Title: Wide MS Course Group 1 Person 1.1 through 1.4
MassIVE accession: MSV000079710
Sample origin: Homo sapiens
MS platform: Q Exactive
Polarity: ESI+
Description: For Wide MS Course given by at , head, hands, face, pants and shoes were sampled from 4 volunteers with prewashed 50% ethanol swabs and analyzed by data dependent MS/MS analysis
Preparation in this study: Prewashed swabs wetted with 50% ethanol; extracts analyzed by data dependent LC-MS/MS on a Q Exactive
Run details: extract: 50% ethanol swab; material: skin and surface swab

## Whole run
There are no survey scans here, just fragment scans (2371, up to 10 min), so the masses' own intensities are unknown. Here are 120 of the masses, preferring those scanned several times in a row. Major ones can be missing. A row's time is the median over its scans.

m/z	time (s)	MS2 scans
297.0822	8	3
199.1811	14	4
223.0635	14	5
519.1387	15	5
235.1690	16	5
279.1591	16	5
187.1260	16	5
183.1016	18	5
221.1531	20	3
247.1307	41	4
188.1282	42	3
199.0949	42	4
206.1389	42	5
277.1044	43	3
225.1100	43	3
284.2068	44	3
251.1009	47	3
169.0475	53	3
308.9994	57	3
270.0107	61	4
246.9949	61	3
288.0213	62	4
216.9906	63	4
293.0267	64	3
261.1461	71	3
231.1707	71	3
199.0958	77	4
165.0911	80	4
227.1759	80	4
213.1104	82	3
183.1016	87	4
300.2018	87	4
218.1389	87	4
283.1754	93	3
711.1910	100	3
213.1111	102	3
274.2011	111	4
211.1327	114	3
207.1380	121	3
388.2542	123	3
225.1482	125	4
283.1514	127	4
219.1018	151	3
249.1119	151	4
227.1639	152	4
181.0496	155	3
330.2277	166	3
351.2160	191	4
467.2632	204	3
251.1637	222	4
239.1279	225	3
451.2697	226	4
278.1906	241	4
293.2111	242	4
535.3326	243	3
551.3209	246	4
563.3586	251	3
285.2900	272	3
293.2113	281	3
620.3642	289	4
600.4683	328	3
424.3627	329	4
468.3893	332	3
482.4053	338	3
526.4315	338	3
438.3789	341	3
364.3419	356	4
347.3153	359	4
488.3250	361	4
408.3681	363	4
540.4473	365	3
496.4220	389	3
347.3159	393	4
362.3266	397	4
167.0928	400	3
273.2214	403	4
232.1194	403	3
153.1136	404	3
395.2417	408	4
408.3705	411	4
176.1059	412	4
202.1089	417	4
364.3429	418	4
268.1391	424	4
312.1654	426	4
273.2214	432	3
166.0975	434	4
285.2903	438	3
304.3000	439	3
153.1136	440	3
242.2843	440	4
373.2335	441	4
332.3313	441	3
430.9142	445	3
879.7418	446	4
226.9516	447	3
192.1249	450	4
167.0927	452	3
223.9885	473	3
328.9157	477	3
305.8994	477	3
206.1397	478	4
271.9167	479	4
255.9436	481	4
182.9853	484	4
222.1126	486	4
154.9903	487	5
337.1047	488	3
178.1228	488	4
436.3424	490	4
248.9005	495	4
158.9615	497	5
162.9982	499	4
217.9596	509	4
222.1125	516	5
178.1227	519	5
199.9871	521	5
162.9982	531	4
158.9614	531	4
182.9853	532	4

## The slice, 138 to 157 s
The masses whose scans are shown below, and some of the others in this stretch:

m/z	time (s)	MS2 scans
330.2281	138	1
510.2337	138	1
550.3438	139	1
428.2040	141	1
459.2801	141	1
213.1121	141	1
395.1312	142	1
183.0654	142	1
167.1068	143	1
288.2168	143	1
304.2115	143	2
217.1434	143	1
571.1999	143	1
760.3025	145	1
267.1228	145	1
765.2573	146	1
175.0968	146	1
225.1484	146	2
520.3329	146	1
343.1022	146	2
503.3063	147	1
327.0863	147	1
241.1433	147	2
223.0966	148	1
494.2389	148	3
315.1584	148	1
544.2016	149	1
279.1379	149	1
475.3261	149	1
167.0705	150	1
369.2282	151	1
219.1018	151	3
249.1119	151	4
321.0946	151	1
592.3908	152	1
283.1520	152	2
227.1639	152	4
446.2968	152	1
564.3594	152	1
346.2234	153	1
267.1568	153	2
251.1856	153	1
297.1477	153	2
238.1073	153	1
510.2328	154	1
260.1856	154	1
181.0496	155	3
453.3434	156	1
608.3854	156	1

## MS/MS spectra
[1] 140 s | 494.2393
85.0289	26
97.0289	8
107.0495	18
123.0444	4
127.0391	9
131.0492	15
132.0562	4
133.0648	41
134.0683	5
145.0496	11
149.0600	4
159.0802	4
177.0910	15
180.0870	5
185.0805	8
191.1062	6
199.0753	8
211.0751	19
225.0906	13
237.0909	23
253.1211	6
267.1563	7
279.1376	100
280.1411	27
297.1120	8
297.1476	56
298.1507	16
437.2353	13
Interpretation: Ion C25H36NO9+, likely [M+NH4]+ of C25H32O9; structure open.

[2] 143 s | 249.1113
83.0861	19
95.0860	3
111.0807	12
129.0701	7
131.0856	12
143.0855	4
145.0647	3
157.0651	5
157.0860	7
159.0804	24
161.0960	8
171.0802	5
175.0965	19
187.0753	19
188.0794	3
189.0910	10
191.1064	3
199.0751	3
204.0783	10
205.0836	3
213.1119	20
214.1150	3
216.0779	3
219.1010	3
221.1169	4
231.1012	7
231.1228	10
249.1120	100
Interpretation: Fragments: 187.0753 C12H11O2+, 159.0804 C11H11O+, 131.0856 C10H11+, 83.0861 C6H11+. Composition C14H17O4+; not identified further.

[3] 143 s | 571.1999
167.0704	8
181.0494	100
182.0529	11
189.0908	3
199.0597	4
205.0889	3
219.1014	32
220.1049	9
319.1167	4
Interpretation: Ion C26H35O14+, likely [M+H]+ of C26H34O14; structure open.

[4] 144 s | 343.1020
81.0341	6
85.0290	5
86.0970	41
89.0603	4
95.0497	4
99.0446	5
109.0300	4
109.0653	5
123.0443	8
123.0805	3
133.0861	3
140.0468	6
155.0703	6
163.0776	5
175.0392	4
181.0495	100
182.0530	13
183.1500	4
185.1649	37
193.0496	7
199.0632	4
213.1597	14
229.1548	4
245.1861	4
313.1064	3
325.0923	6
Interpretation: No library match. No formula scored well. Mass differences fit C6H10O5 to 181.0495. Small ions: 155.0703 C8H11O3+, 123.0443 C7H7O2+, 99.0446 C5H7O2+, 86.0970 C5H12N+, 81.0341 C5H5O+.

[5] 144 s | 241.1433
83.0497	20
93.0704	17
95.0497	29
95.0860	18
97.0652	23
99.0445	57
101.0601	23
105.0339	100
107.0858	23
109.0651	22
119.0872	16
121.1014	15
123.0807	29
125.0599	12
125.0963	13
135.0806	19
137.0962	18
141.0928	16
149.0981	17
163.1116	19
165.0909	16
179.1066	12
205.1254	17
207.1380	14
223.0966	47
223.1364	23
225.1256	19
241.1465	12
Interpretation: Ion C13H21O4+, likely [M+H]+ of C13H20O4; structure open.

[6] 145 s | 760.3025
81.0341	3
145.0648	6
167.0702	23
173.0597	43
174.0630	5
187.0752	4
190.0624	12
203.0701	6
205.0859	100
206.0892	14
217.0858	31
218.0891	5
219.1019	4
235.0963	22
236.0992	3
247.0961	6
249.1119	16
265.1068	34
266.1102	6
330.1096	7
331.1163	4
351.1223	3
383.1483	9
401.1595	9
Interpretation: [M+NH4]+ of Eleutheroside E (C34H46O18); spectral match. COc1cc(C2OCC3C(c4cc(OC)c(OC5OC(CO)C(O)C(O)C5O)c(OC)c4)OCC23)cc(OC)c1OC1OC(CO)C(O)C(O)C1O Regioisomers cannot be ruled out by MS2. Belongs to Lignan glycosides.

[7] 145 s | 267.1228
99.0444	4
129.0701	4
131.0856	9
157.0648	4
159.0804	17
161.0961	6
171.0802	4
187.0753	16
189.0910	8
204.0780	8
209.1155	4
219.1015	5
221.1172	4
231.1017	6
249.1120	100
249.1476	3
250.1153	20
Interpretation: Peaks explained: 249.1120 C14H17O4+, 159.0804 C11H11O+. Ion C14H19O5+, likely [M+H]+ of C14H18O5; structure open.

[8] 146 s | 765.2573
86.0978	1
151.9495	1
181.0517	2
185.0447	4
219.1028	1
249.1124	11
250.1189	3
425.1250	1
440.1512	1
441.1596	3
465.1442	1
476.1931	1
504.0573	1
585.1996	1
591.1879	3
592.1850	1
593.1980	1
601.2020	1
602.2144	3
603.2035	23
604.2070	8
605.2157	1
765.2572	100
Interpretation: Comes out with scan 6, and the two masses fit one molecule, C34H46O18, as [M+NH4]+ there and [M+Na]+ here. [M+Na]+ of C34H46O18; probably Eleutheroside E, COc1cc(C2OCC3C(c4cc(OC)c(OC5OC(CO)C(O)C(O)C5O)c(OC)c4)OCC23)cc(OC)c1OC1OC(CO)C(O)C(O)C1O or a near isomer.

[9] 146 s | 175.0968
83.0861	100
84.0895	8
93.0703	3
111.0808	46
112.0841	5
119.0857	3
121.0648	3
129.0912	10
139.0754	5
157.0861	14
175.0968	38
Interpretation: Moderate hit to Suberic acid, O=C(O)CCCCCCC(=O)O; C8H14O4 as [M+H]+. The formula is firmer than the structure. In shorthand, FA 8:1;O2. Class: Lipids and lipid-like molecules > Fatty Acyls.

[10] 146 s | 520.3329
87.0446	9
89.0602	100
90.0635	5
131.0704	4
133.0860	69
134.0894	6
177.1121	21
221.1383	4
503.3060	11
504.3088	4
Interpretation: [M+NH4]+ of undecaethylene glycol (C22H46O12); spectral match. C(COCCOCCOCCOCCOCCO)OCCOCCOCCOCCOCCO. Belongs to Organooxygen compounds.

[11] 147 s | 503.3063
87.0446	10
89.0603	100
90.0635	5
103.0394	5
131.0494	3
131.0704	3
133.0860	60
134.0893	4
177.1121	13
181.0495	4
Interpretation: Appears at about the same time as scan 10, and the two masses fit one molecule, C22H46O12, as [M+NH4]+ there and [M+H]+ here. Fragments: 177.1121 C8H17O4+, 133.0860 C6H13O3+, 131.0704 C6H11O3+, 89.0603 C4H9O2+, 87.0446 C4H7O2+. Neutral formula C22H46O12 ([M+H]+); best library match undecaethylene glycol, SMILES OCCOCCOCCOCCOCCOCCOCCOCCOCCOCCOCCO. No standard was run, so an isomer is possible. (Organic oxygen compounds > Organooxygen compounds)

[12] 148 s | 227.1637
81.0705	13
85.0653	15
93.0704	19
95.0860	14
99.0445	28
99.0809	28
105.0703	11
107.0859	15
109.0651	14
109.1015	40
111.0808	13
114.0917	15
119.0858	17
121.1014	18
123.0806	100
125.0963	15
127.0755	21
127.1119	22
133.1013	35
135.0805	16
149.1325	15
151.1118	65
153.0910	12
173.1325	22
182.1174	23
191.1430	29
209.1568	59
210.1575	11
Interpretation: Ion C13H23O3+, likely [M+H]+ of C13H22O3; structure open.
Structure candidates for C13H22O3 [M+H]+, most likely first: 6,6-dimethyl-2,5,10-undecanetrione, CC(=O)CCCC(C)(C)C(=O)CCC(C)=O 0.17 | other 0.83

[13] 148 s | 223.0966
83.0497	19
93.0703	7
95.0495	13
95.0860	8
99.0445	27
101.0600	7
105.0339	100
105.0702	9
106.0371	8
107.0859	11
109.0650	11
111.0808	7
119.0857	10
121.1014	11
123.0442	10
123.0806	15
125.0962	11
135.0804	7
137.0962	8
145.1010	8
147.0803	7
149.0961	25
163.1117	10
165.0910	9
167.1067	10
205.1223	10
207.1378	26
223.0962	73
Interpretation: Ion formula probably C12H15O4+. The call may need more than this one scan.

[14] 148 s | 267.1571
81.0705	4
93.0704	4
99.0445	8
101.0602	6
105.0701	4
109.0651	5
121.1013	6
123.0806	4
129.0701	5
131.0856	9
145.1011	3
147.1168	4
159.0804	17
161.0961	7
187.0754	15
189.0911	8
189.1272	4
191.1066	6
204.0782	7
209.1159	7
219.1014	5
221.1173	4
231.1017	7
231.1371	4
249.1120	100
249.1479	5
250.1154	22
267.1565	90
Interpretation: Ion formula probably C13H24NaO4+. This ion alone may not settle the call.

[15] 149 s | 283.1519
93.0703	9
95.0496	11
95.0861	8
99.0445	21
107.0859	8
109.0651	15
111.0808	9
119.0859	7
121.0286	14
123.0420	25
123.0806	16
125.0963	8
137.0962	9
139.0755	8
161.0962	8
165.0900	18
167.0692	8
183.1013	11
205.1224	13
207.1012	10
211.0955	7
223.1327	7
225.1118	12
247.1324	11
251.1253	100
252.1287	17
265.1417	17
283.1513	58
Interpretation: Ion C13H24NaO5+, likely [M+Na]+ of C13H24O5; structure open. This scan alone may not settle the call.

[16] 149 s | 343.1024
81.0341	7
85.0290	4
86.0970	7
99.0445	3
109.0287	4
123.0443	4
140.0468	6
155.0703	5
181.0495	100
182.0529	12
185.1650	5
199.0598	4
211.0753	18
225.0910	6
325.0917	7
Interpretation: [M+H-H2O]+ of C15H20O10; a weak lead is COc1cc(C(=O)OCC2OC(O)C(O)C(O)C2O)cc(OC)c1O or something close to it.
Structure candidates for C15H20O10 [M+H-H2O]+, most likely first: COc1cc(C(=O)OCC2OC(O)C(O)C(O)C2O)cc(OC)c1O 0.38 | Benzoic acid + 1O, 2MeO, O-Hex, COc1cc(C(=O)OC2OC(CO)C(O)C(O)C2O)cc(OC)c1O 0.06 | other 0.56

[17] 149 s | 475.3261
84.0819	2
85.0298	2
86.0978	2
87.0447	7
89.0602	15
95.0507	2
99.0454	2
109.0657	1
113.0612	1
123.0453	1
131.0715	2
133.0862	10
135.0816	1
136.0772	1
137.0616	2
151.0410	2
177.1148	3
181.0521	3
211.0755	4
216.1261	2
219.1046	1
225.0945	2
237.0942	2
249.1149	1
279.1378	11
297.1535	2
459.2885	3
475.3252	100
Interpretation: [M+Na]+ of C24H44N4O4; best candidate, uncertain: O=C1CCCCC(=O)NCCCCCCNC(=O)CCCCC(=O)NCCCCCCN1. Class: Lactams. This ion alone may not settle the call.

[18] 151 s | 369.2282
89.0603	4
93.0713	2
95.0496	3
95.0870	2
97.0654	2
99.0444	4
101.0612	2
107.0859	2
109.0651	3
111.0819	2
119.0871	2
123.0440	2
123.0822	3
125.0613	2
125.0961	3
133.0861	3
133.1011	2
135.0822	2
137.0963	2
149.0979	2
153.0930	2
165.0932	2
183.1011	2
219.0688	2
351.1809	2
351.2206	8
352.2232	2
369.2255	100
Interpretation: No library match. No formula scored well. Small ions: 133.0861 C6H13O3+, 109.0651 C7H9O+, 99.0444 C5H7O2+, 95.0496 C6H7O+, 89.0603 C4H9O2+.

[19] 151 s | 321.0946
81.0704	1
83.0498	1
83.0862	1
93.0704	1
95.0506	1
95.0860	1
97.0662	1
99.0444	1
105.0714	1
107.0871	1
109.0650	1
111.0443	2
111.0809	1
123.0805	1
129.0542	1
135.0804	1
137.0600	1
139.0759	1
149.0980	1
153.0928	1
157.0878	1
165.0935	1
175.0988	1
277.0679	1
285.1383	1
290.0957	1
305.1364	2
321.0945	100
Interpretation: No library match. No formula scored well. Small ions: 111.0809 C7H11O+, 111.0443 C6H7O2+, 109.0650 C7H9O+, 99.0444 C5H7O2+, 83.0862 C6H11+.

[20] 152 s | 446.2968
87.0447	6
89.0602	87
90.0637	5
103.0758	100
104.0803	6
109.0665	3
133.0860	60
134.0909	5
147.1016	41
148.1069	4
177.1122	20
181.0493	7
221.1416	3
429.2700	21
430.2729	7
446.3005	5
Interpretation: [M+NH4]+ of C19H40O10, probably nonaethylene glycol monomethyl ether, COCCOCCOCCOCCOCCOCCOCCOCCOCCO. Class: Organooxygen compounds.
Structure candidates for C19H40O10 [M+NH4]+, most likely first: nonaethylene glycol monomethyl ether, COCCOCCOCCOCCOCCOCCOCCOCCOCCO 0.72 | other 0.28

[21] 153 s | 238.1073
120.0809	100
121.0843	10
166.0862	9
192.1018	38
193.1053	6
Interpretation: [M+H]+ of C12H15NO4; best candidate, uncertain: N-lactoyl-phenylalanine, CC(O)C(=O)NC(Cc1ccccc1)C(=O)O. Class: Carboxylic acids and derivatives.
Structure candidates for C12H15NO4 [M+H]+, most likely first: N-lactoyl-phenylalanine, CC(O)C(=O)NC(Cc1ccccc1)C(=O)O 0.59 | 3-hydroxypropionyl phenylalanine, O=C(CCO)NC(Cc1ccccc1)C(=O)O 0.07 | other 0.34

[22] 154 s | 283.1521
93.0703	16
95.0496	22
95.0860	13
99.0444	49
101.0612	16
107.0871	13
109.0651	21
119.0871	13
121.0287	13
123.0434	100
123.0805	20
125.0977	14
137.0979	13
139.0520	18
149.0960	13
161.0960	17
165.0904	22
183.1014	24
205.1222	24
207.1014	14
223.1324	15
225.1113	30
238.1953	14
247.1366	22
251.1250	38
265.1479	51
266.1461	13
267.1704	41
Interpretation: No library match. No formula scored well. Mass differences fit CH4O to 251.1250. Small ions: 149.0960 C10H13O+, 99.0444 C5H7O2+, 95.0860 C7H11+, 93.0703 C7H9+.

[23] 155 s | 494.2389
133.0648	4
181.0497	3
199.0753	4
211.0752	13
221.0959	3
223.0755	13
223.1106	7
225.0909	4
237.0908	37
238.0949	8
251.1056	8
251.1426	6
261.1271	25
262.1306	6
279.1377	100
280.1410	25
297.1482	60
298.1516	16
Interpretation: Composition C25H36NO9+; not identified further.

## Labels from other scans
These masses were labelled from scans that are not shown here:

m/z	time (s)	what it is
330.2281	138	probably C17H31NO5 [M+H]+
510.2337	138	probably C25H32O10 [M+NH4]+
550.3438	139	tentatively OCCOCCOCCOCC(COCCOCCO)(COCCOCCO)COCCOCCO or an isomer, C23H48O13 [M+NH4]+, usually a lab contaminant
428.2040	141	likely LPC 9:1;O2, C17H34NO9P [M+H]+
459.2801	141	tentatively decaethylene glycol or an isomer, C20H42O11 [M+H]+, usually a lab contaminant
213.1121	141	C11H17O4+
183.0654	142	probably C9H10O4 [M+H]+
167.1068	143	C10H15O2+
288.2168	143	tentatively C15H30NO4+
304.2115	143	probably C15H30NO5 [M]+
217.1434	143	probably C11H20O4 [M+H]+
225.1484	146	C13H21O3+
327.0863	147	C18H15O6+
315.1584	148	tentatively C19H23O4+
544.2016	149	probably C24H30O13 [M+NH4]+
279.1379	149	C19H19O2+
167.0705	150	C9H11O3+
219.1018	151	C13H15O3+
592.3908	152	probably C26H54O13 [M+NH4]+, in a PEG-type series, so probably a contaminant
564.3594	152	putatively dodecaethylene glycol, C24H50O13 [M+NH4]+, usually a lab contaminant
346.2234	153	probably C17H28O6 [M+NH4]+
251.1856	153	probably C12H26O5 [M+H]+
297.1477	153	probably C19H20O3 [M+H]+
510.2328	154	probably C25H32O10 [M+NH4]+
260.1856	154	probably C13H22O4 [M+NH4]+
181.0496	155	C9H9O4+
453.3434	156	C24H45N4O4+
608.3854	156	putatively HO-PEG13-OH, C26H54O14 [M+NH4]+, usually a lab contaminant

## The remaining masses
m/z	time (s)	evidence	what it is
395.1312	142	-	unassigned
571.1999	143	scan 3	probably C26H34O14 [M+H]+
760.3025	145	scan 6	putatively Eleutheroside E or an isomer, C34H46O18 [M+NH4]+
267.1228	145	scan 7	probably C14H18O5 [M+H]+
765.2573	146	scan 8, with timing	probably [M+Na]+ of the molecule that gives 760.3025 (putatively Eleutheroside E or an isomer)
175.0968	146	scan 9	tentatively Suberic acid or an isomer, C8H14O4 [M+H]+
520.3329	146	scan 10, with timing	probably [M+NH4]+ of the molecule that gives 503.3063 (putatively undecaethylene glycol), usually a lab contaminant
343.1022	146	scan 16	tentatively COc1cc(C(=O)OCC2OC(O)C(O)C(O)C2O)cc(OC)c1O or an isomer, C15H20O10 [M+H-H2O]+
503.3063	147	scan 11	putatively undecaethylene glycol, C22H46O12 [M+H]+, usually a lab contaminant
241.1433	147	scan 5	probably C13H20O4 [M+H]+
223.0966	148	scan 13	tentatively C12H15O4+
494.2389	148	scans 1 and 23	probably C25H32O9 [M+NH4]+
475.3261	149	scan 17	tentatively O=C1CCCCC(=O)NCCCCCCNC(=O)CCCCC(=O)NCCCCCCN1, C24H44N4O4 [M+Na]+, usually a lab contaminant
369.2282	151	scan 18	unassigned
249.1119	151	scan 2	C14H17O4+
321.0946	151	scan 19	unassigned
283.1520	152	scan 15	probably C13H24O5 [M+Na]+
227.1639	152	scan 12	probably C13H22O3 [M+H]+
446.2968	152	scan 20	likely nonaethylene glycol monomethyl ether, C19H40O10 [M+NH4]+, usually a lab contaminant
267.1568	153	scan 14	tentatively C13H24NaO4+
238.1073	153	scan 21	tentatively N-lactoyl-phenylalanine, C12H15NO4 [M+H]+

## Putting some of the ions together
- At 145 s, 2 masses probably come from one molecule, putatively Eleutheroside E or an isomer (C34H46O18): 760.3025 [M+NH4]+ and 765.2573 [M+Na]+.
- At 147 s, 2 masses probably come from one molecule, putatively undecaethylene glycol (C22H46O12), usually a lab contaminant: 503.3063 [M+H]+ and 520.3329 [M+NH4]+.